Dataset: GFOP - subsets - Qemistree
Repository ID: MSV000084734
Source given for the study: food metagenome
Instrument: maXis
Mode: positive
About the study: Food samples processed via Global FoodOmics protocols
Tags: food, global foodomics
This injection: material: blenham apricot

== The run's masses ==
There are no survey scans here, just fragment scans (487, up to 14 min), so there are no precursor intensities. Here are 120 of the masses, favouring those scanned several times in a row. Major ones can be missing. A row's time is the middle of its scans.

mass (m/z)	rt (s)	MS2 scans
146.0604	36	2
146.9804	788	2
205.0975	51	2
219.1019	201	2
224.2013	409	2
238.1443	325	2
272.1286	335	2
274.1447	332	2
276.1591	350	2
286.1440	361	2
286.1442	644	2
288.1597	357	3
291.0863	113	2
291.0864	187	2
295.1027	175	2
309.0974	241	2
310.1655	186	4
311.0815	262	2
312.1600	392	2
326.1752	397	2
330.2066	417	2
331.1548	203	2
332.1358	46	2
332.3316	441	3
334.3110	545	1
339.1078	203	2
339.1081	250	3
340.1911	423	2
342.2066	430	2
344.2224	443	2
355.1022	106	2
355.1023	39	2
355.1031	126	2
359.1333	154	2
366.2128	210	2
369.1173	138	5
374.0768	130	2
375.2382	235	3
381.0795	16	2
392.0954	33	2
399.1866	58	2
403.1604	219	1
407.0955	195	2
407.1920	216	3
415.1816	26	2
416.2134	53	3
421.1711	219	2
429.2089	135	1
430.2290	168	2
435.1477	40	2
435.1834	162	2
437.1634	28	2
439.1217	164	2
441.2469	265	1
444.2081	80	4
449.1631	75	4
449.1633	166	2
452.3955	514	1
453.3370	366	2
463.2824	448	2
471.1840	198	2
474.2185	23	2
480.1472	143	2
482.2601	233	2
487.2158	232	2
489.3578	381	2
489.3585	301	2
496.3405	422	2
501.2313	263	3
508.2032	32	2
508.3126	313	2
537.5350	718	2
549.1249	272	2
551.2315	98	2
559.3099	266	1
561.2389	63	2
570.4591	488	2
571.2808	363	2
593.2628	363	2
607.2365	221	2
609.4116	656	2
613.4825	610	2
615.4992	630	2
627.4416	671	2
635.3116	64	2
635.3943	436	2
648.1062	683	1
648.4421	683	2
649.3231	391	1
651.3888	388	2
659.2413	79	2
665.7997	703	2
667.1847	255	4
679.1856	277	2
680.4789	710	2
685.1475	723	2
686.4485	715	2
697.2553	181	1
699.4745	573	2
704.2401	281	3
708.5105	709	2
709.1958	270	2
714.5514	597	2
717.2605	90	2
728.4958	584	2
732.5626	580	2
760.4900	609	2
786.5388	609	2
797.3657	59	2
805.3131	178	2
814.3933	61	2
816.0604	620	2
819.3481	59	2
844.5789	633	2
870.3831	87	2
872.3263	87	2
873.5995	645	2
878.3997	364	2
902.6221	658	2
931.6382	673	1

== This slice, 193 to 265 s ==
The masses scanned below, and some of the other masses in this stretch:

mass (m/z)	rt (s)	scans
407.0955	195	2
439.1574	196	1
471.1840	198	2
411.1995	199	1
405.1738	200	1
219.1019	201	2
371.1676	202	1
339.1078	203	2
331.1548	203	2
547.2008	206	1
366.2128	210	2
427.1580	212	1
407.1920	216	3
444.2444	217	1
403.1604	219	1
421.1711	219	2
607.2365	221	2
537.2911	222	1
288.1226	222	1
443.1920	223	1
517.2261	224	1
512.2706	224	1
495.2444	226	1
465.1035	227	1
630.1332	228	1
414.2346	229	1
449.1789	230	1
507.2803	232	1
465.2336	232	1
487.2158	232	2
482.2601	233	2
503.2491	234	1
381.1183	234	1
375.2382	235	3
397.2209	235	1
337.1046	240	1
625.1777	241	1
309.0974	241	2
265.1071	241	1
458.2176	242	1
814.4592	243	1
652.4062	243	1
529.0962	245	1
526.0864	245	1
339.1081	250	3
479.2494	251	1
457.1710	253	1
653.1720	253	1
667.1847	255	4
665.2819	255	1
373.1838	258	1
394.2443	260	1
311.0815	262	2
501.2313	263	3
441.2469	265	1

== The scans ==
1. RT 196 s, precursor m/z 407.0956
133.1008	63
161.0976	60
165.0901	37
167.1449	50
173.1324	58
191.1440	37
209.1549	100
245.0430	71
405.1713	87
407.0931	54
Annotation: Losses from the precursor: C6H10O5 to 245.0430. No confident formula. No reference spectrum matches.

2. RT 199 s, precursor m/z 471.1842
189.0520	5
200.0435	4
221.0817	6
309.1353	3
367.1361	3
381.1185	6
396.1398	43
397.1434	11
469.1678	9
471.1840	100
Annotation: Ion formula probably C20H32NaO11+. This spectrum alone may not be enough to confirm it.
Possible structures for C20H32O11 [M+Na]+ (probability): 14% COc1cc(OC(CO)COC2OC(CO)C(O)C(O)C2O)c(OC)cc1CCCO; 10% COc1cc(CCCO)cc(OC)c1OC(CO)COC1OC(CO)C(O)C(O)C1O (in silico); 76% something else
Peak assignments: 471.1840 C20H32NaO11+ precursor; 396.1398 C17H25NaO9+•; 309.1353 C16H21O6+; 221.0817 C12H13O4+; 189.0520 C9H10NaO3+

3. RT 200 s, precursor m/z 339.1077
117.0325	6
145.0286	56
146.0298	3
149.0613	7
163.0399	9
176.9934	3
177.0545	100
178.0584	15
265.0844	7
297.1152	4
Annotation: Likely formula C16H20O9 ([M+H-H2O]+, ion C16H19O8+). A better scan would help confirm this.
Possible structures for C16H20O9 [M+H-H2O]+ (probability): 17% HY-N2723, COc1cc(C=CC(=O)OCC2OC(O)C(O)C(O)C2O)ccc1O; 13% Feruloyl Hexoside, COc1cc(C=CC(=O)OC2OC(CO)C(O)C(O)C2O)ccc1O; 70% something else
Peak assignments: 177.0545 C10H9O3+; 163.0399 C9H7O3+; 145.0286 C9H5O2+

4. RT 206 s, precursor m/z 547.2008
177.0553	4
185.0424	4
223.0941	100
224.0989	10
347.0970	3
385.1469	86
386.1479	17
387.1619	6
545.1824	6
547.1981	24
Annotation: Likely formula C22H36O14 ([M+Na]+, ion C22H36NaO14+).

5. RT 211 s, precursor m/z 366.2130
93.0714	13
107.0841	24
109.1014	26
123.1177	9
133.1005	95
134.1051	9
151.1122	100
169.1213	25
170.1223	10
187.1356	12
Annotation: By mass alone: 151.1122 C10H15O+, 123.1177 C9H15+, 109.1014 C8H13+. No confident formula. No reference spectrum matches.

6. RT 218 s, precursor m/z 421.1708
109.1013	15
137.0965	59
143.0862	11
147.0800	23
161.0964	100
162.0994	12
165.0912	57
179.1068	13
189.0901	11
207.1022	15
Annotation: Ion formula probably C18H29O11+.
Possible structures for C18H28O11 [M+H]+ (probability): 14% CC(=CC=CCC(C)C(O)CC(=O)O)C(=O)OCC(O)C(O)C(O)C(O)C(=O)O (in silico); 86% something else
Peak assignments: 207.1022 C12H15O3+; 179.1068 C11H15O2+; 165.0912 C10H13O2+; 161.0964 C11H13O+; 147.0800 C10H11O+; 143.0862 C11H11+; 137.0965 C9H13O+; 109.1013 C8H13+

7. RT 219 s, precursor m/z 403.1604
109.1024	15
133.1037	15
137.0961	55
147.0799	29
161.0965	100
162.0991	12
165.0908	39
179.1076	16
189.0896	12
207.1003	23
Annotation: Likely formula C18H26O10 ([M+H]+, ion C18H27O10+).
Peak assignments: 179.1076 C11H15O2+; 165.0908 C10H13O2+; 161.0965 C11H13O+; 137.0961 C9H13O+; 109.1024 C8H13+

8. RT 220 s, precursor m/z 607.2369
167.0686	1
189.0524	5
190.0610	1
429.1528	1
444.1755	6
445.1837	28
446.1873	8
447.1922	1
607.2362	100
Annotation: Tentatively COc1cc(CC(CO)C(CO)Cc2cc(OC)c(OC3OC(CO)C(O)C(O)C3O)c(OC)c2)cc(OC)c1O or a related isomer (C28H40O13, [M+Na]+).
Possible structures for C28H40O13 [M+Na]+ (probability): 41% COc1cc(CC(CO)C(CO)Cc2cc(OC)c(OC3OC(CO)C(O)C(O)C3O)c(OC)c2)cc(OC)c1O; 18% COc1cc(CC(CO)C(COC2OC(CO)C(O)C(O)C2O)Cc2cc(OC)c(O)c(OC)c2)cc(OC)c1O; 3% COCC(Cc1cc(OC)c(O)c(OC)c1)C(COC1OC(CO)C(O)C(O)C1O)Cc1cc(O)c(O)c(OC)c1; 38% something else
Peak assignments: 607.2362 C28H40NaO13+ precursor; 445.1837 C22H30NaO8+; 189.0524 C9H10NaO3+

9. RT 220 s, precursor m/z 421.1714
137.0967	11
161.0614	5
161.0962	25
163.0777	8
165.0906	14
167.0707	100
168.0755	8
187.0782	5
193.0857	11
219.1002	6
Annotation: Ion formula probably C18H29O11+. A better scan would help confirm this.
Peak assignments: 193.0857 C11H13O3+; 167.0707 C9H11O3+; 165.0906 C10H13O2+; 161.0962 C11H13O+; 137.0967 C9H13O+

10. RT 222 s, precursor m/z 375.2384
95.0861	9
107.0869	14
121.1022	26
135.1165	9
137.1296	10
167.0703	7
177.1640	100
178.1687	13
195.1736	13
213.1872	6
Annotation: Tentatively Tsangane L 3-glucoside, CC1=C(CCC(C)O)C(C)(C)CC(OC2OC(CO)C(O)C(O)C2O)C1 or a related isomer (C19H34O7, [M+H]+). Likely class: Prenol lipids.
Possible structures for C19H34O7 [M+H]+ (probability): 33% Tsangane L 3-glucoside, CC1=C(CCC(C)O)C(C)(C)CC(OC2OC(CO)C(O)C(O)C2O)C1; 12% CC1=C(CCC(C)OC2OC(CO)C(O)C(O)C2O)C(C)(C)CC(O)C1; 55% something else
Peak assignments: 177.1640 C13H21+; 167.0703 C9H11O3+; 135.1165 C10H15+; 121.1022 C9H13+; 95.0861 C7H11+

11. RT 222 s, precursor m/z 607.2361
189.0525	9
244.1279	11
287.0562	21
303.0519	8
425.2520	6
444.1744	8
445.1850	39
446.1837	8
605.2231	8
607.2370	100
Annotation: Likely formula C28H40O13 ([M+Na]+, ion C28H40NaO13+).
Possible structures for C28H40O13 [M+Na]+ (probability): 23% COc1cc(CC(CO)C(COC2OC(CO)C(O)C(O)C2O)Cc2cc(OC)c(O)c(OC)c2)cc(OC)c1O; 10% COc1cc(CC(CO)C(CO)Cc2cc(OC)c(OC3OC(CO)C(O)C(O)C3O)c(OC)c2)cc(OC)c1O; 67% something else
Peak assignments: 607.2370 C28H40NaO13+ precursor; 445.1850 C22H30NaO8+; 303.0519 C15H11O7+; 287.0562 C15H11O6+; 189.0525 C9H10NaO3+

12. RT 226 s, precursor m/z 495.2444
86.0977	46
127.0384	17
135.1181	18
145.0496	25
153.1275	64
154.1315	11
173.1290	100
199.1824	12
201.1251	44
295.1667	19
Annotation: By mass alone: 173.1290 C8H17N2O2+, 153.1275 C10H17O+. No confident formula. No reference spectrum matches.

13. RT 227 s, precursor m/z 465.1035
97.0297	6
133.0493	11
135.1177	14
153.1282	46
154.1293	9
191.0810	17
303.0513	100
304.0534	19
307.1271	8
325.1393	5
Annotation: The ion is C21H21O12+. A better scan would help confirm this.
Peak assignments: 303.0513 C15H11O7+; 135.1177 C10H15+; 133.0493 C5H9O4+

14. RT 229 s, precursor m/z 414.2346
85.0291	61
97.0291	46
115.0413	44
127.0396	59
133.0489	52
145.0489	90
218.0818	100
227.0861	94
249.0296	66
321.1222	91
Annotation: By mass alone: 127.0396 C6H7O3+, 97.0291 C5H5O2+, 85.0291 C4H5O2+. No confident formula. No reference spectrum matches.

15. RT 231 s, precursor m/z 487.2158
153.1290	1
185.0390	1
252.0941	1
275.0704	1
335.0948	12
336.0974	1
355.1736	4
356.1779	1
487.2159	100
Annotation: Likely formula C21H36O11 ([M+Na]+, ion C21H36NaO11+).

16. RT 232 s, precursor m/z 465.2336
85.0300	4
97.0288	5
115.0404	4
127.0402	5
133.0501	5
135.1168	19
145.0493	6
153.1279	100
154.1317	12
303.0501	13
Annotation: Elutes with scan 15, and together they fit one molecule, C21H36O11, as [M+Na]+ there and [M+H]+ here. The ion is then C21H37O11+.
Peak assignments: 153.1279 C10H17O+; 145.0493 C6H9O4+; 135.1168 C10H15+; 133.0501 C5H9O4+; 127.0402 C6H7O3+; 97.0288 C5H5O2+

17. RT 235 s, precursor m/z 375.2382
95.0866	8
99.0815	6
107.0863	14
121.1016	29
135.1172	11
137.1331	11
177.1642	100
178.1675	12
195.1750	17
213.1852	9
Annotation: Tentatively Tsangane L 3-glucoside, CC1=C(CCC(C)O)C(C)(C)CC(OC2OC(CO)C(O)C(O)C2O)C1 or a related isomer (C19H34O7, [M+H]+).
Possible structures for C19H34O7 [M+H]+ (probability): 34% Tsangane L 3-glucoside, CC1=C(CCC(C)O)C(C)(C)CC(OC2OC(CO)C(O)C(O)C2O)C1; 12% CC1=C(CCC(C)OC2OC(CO)C(O)C(O)C2O)C(C)(C)CC(O)C1; 54% something else
Peak assignments: 213.1852 C13H25O2+; 195.1750 C13H23O+; 177.1642 C13H21+; 137.1331 C10H17+; 135.1172 C10H15+; 121.1016 C9H13+; 107.0863 C8H11+; 99.0815 C6H11O+; 95.0866 C7H11+

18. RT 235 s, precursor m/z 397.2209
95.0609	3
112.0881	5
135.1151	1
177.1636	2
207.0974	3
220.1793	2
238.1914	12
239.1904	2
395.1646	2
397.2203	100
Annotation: This mass peaks at the same time as that of scan 10, and the two masses fit one molecule, C19H34O7, as [M+H]+ there and [M+Na]+ here. Tentatively Tsangane L 3-glucoside, CC1=C(CCC(C)O)C(C)(C)CC(OC2OC(CO)C(O)C(O)C2O)C1 or a related isomer (C19H34O7, [M+Na]+). Another ion of the same compound would help confirm this.
Peak assignments: 397.2203 C19H34NaO7+ precursor; 177.1636 C13H21+

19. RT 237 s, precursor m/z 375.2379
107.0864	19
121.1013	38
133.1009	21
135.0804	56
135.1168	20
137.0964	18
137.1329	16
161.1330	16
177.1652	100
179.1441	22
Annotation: Tentatively Tsangane L 3-glucoside, CC1=C(CCC(C)O)C(C)(C)CC(OC2OC(CO)C(O)C(O)C2O)C1 or a related isomer (C19H34O7, [M+H]+).
Possible structures for C19H34O7 [M+H]+ (probability): 31% Tsangane L 3-glucoside, CC1=C(CCC(C)O)C(C)(C)CC(OC2OC(CO)C(O)C(O)C2O)C1; 12% CC1=C(CCC(C)OC2OC(CO)C(O)C(O)C2O)C(C)(C)CC(O)C1; 57% something else
Peak assignments: 179.1441 C12H19O+; 177.1652 C13H21+; 161.1330 C12H17+; 137.1329 C10H17+; 137.0964 C9H13O+; 135.1168 C10H15+; 135.0804 C9H11O+; 133.1009 C10H13+; 121.1013 C9H13+; 107.0864 C8H11+

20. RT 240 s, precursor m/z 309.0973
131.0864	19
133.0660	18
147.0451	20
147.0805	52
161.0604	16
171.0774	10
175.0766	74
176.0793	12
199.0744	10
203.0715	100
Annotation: Likely formula C15H16O7 ([M+H]+, ion C15H17O7+).
Peak assignments: 203.0715 C12H11O3+; 175.0766 C11H11O2+; 161.0604 C10H9O2+; 147.0805 C10H11O+; 147.0451 C9H7O2+; 133.0660 C9H9O+; 131.0864 C10H11+

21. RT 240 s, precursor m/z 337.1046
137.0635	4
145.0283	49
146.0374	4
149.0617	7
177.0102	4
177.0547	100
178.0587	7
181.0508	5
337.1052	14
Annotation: Likely p-Hydroxyphenethyl trans-ferulate, COc1cc(C=CC(=O)OCCc2ccc(O)cc2)ccc1O or a close isomer (C18H18O5, [M+Na]+).
Peak assignments: 337.1052 C18H18NaO5+ precursor; 181.0508 C9H9O4+; 177.0547 C10H9O3+; 145.0283 C9H5O2+

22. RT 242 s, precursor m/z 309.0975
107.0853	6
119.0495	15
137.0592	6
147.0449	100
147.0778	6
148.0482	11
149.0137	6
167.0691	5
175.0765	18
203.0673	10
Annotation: Tentatively O=C(C=Cc1ccc(O)cc1)OC1C(O)OC(CO)C(O)C1O or a related isomer (C15H18O8, [M+H-H2O]+).
Peak assignments: 175.0765 C11H11O2+; 147.0449 C9H7O2+; 119.0495 C8H7O+; 107.0853 C8H11+

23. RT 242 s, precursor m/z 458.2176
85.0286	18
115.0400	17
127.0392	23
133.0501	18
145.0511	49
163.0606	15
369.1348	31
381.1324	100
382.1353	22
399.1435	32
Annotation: By mass alone: 163.0606 C6H11O5+, 145.0511 C7H5N4+, 133.0501 C5H9O4+, 127.0392 C6H7O3+, 85.0286 C4H5O2+. No confident formula. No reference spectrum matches.

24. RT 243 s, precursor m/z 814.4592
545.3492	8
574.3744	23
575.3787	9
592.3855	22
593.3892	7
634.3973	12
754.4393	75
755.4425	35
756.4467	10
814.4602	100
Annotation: Ion formula probably C41H68NO15+. Another ion of the same compound would help confirm this.
Peak assignments: 814.4602 C41H68NO15+ precursor; 754.4393 C39H64NO13+ loss of C2H4O2; 634.3973 C35H56NO9+; 592.3855 C33H54NO8+; 574.3744 C33H52NO7+; 545.3492 C32H49O7+

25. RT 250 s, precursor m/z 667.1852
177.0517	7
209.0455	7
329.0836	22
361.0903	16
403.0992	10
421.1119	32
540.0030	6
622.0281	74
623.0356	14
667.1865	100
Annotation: The ion is C28H36NaO17+.

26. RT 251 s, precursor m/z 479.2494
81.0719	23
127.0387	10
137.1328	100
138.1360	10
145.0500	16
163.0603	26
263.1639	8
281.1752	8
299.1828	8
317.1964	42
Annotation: Likely formula C22H38O11 ([M+H]+, ion C22H39O11+).
Peak assignments: 317.1964 C16H29O6+; 281.1752 C16H25O4+; 163.0603 C6H11O5+; 145.0500 C6H9O4+; 137.1328 C10H17+; 127.0387 C6H7O3+

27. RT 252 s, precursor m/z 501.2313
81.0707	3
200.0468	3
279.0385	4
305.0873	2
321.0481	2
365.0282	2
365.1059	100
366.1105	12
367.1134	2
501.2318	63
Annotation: Likely formula C22H38O11 ([M+Na]+, ion C22H38NaO11+).
Peak assignments: 501.2318 C22H38NaO11+ precursor; 365.1059 C12H22NaO11+

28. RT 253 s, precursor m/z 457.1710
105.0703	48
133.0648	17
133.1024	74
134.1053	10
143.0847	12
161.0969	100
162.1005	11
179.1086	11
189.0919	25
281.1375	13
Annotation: The ion is C21H29O11+.
Peak assignments: 189.0919 C12H13O2+; 161.0969 C11H13O+; 133.1024 C10H13+; 133.0648 C9H9O+; 105.0703 C8H9+

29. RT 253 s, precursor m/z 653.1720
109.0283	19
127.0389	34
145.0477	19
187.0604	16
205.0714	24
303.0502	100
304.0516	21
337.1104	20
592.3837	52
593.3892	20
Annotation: Likely formula C29H32O17 ([M+H]+, ion C29H33O17+).

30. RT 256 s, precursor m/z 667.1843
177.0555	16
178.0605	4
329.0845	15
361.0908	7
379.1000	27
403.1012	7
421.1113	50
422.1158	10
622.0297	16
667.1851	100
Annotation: Tentatively COc1cc(C=CC(=O)OC2C(O)C(CO)OC2(COC(C)=O)OC2OC(COC(C)=O)C(O)C(O)C2OC(C)=O)ccc1O or a related isomer (C28H36O17, [M+Na]+).
Peak assignments: 667.1851 C28H36NaO17+ precursor; 421.1113 C18H22NaO10+; 403.1012 C18H20NaO9+; 361.0908 C16H18NaO8+; 329.0845 C12H18NaO9+; 177.0555 C10H9O3+

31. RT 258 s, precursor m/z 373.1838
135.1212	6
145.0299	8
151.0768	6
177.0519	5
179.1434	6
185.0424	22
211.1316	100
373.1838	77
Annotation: The ion is C16H30NaO8+.
Possible structures for C16H30O8 [M+Na]+ (probability): 14% Galactose grease, COC(=O)CCCCCCCCOC1OC(CO)C(O)C(O)C1O; 11% O=C(O)CCCCCCCCCOC1OC(CO)C(O)C(O)C1O; 4% O=C(CCCCCCCCCO)OC1OC(CO)C(O)C(O)C1O (in silico); 71% something else
Peak assignments: 373.1838 C16H30NaO8+ precursor; 211.1316 C10H20NaO3+; 185.0424 C6H10NaO5+; 179.1434 C12H19O+; 151.0768 C9H11O2+; 145.0299 C9H5O2+

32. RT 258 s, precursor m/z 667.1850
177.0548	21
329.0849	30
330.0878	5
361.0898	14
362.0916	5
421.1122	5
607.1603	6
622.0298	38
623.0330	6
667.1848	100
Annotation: The ion is C28H36NaO17+. A better scan would help confirm this.
Peak assignments: 667.1848 C28H36NaO17+ precursor; 421.1122 C18H22NaO10+; 361.0898 C16H18NaO8+; 329.0849 C12H18NaO9+; 177.0548 C10H9O3+

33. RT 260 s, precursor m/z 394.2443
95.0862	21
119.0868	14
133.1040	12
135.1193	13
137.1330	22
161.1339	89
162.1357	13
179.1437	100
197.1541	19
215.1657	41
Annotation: Ion formula probably C18H36NO8+. Another ion of the same compound would help confirm this.
Peak assignments: 215.1657 C12H23O3+; 197.1541 C12H21O2+; 179.1437 C12H19O+; 161.1339 C12H17+; 137.1330 C10H17+; 119.0868 C9H11+; 95.0862 C7H11+

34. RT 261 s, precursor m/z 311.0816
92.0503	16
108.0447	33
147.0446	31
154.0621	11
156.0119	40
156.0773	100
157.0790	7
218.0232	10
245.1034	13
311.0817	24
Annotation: [M+H]+ of C12H14N4O4S, probably Sulfadimethoxine, COc1cc(NS(=O)(=O)c2ccc(N)cc2)nc(OC)n1. Likely class: Benzene and substituted derivatives.
Possible structures for C12H14N4O4S [M+H]+ (probability): 78% Sulfadimethoxine, COc1cc(NS(=O)(=O)c2ccc(N)cc2)nc(OC)n1; 9% sulphamoprine, COc1cc(OC)nc(NS(=O)(=O)c2ccc(N)cc2)n1; 5% Sulfadoxine, COc1ncnc(NS(=O)(=O)c2ccc(N)cc2)c1OC; 8% something else
Peak assignments: 311.0817 C12H15N4O4S+ precursor; 245.1034 C12H13N4O2+ loss of H2O2S; 218.0232 C6H8N3O4S+ loss of C6H7N; 156.0773 C6H10N3O2+; 156.0119 C6H6NO2S+; 154.0621 C6H8N3O2+; 147.0446 C9H7O2+; 108.0447 C6H6NO+; 92.0503 C6H6N+

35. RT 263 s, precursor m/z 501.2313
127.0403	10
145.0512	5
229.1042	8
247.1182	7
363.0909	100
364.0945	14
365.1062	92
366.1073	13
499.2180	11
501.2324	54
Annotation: Likely formula C22H38O11 ([M+Na]+, ion C22H38NaO11+).
Possible structures for C22H38O11 [M+Na]+ (probability): 15% C=CC(C)(CCC=C(C)C)OC1OC(COC2OC(CO)C(O)C(O)C2O)C(O)C(O)C1O (in silico); 7% C=CC(C)(CCC=C(C)C)OC1OC(CO)C(OC2OC(CO)C(O)C(O)C2O)C(O)C1O; 5% Jasminoside N, CC(C)=CCCC(C)=CCOC1OC(COC2OC(CO)C(O)C(O)C2O)C(O)C(O)C1O; 73% something else
Peak assignments: 501.2324 C22H38NaO11+ precursor; 365.1062 C12H22NaO11+; 363.0909 C12H20NaO11+; 247.1182 C11H19O6+; 127.0403 C6H7O3+

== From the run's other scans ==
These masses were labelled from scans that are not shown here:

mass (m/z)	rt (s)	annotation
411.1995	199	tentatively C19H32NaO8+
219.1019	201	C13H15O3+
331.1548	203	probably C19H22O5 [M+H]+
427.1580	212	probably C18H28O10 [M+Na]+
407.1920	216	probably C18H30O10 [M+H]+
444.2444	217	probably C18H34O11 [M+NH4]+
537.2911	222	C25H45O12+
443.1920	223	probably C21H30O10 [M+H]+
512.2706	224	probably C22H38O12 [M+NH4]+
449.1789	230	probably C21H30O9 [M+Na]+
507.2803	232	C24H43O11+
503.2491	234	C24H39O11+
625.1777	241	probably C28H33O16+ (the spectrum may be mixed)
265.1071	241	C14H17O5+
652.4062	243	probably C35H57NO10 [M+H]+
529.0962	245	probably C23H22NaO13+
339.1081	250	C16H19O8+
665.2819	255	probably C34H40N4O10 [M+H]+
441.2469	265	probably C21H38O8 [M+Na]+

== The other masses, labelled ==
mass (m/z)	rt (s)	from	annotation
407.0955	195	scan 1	no label
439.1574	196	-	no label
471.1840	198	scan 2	tentatively C20H32NaO11+
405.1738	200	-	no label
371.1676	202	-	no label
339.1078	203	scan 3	probably C16H20O9 [M+H-H2O]+
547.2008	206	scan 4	probably C22H36O14 [M+Na]+
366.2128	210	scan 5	no label
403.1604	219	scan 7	probably C18H26O10 [M+H]+
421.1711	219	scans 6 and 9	tentatively C18H29O11+
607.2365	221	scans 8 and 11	tentatively COc1cc(CC(CO)C(CO)Cc2cc(OC)c(OC3OC(CO)C(O)C(O)C3O)c(OC)c2)cc(OC)c1O or an isomer, C28H40O13 [M+Na]+
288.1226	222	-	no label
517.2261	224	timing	probably [M+Na]+ of the molecule that gives 512.2706 (C22H38O12)
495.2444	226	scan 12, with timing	probably [M+H]+ of the molecule that gives 512.2706 (C22H38O12)
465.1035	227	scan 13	probably C21H21O12+
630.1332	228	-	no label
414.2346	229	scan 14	no label
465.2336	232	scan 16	probably C21H36O11 [M+H]+
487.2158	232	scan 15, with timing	probably [M+Na]+ of the molecule that gives 465.2336 (C21H36O11)
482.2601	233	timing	probably [M+NH4]+ of the molecule that gives 465.2336 (C21H36O11)
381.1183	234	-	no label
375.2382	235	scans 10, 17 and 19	tentatively Tsangane L 3-glucoside or an isomer, C19H34O7 [M+H]+
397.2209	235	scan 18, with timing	probably [M+Na]+ of the molecule that gives 375.2382 (tentatively Tsangane L 3-glucoside or an isomer)
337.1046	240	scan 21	likely p-Hydroxyphenethyl trans-ferulate or an isomer, C18H18O5 [M+Na]+
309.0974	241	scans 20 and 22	tentatively O=C(C=Cc1ccc(O)cc1)OC1C(O)OC(CO)C(O)C1O or an isomer, C15H18O8 [M+H-H2O]+
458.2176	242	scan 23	no label
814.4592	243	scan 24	tentatively C41H68NO15+
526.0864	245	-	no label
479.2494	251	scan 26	probably C22H38O11 [M+H]+
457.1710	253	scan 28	C21H29O11+
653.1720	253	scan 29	probably C29H32O17 [M+H]+
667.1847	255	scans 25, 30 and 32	tentatively COc1cc(C=CC(=O)OC2C(O)C(CO)OC2(COC(C)=O)OC2OC(COC(C)=O)C(O)C(O)C2OC(C)=O)ccc1O or an isomer, C28H36O17 [M+Na]+
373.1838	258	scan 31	C16H30NaO8+
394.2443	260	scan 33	tentatively C18H36NO8+
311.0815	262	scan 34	likely Sulfadimethoxine, C12H14N4O4S [M+H]+, often an added standard
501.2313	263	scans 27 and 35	probably C22H38O11 [M+Na]+

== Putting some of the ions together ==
- At 224 s, 3 masses probably come from one molecule, C22H38O12: 512.2706 [M+NH4]+, 495.2444 [M+H]+ and 517.2261 [M+Na]+.
- At 232 s, 3 masses probably come from one molecule, C21H36O11: 465.2336 [M+H]+, 487.2158 [M+Na]+ and 482.2601 [M+NH4]+.
- At 235 s, 2 masses probably come from one molecule, tentatively Tsangane L 3-glucoside or an isomer (C19H34O7): 375.2382 [M+H]+ and 397.2209 [M+Na]+.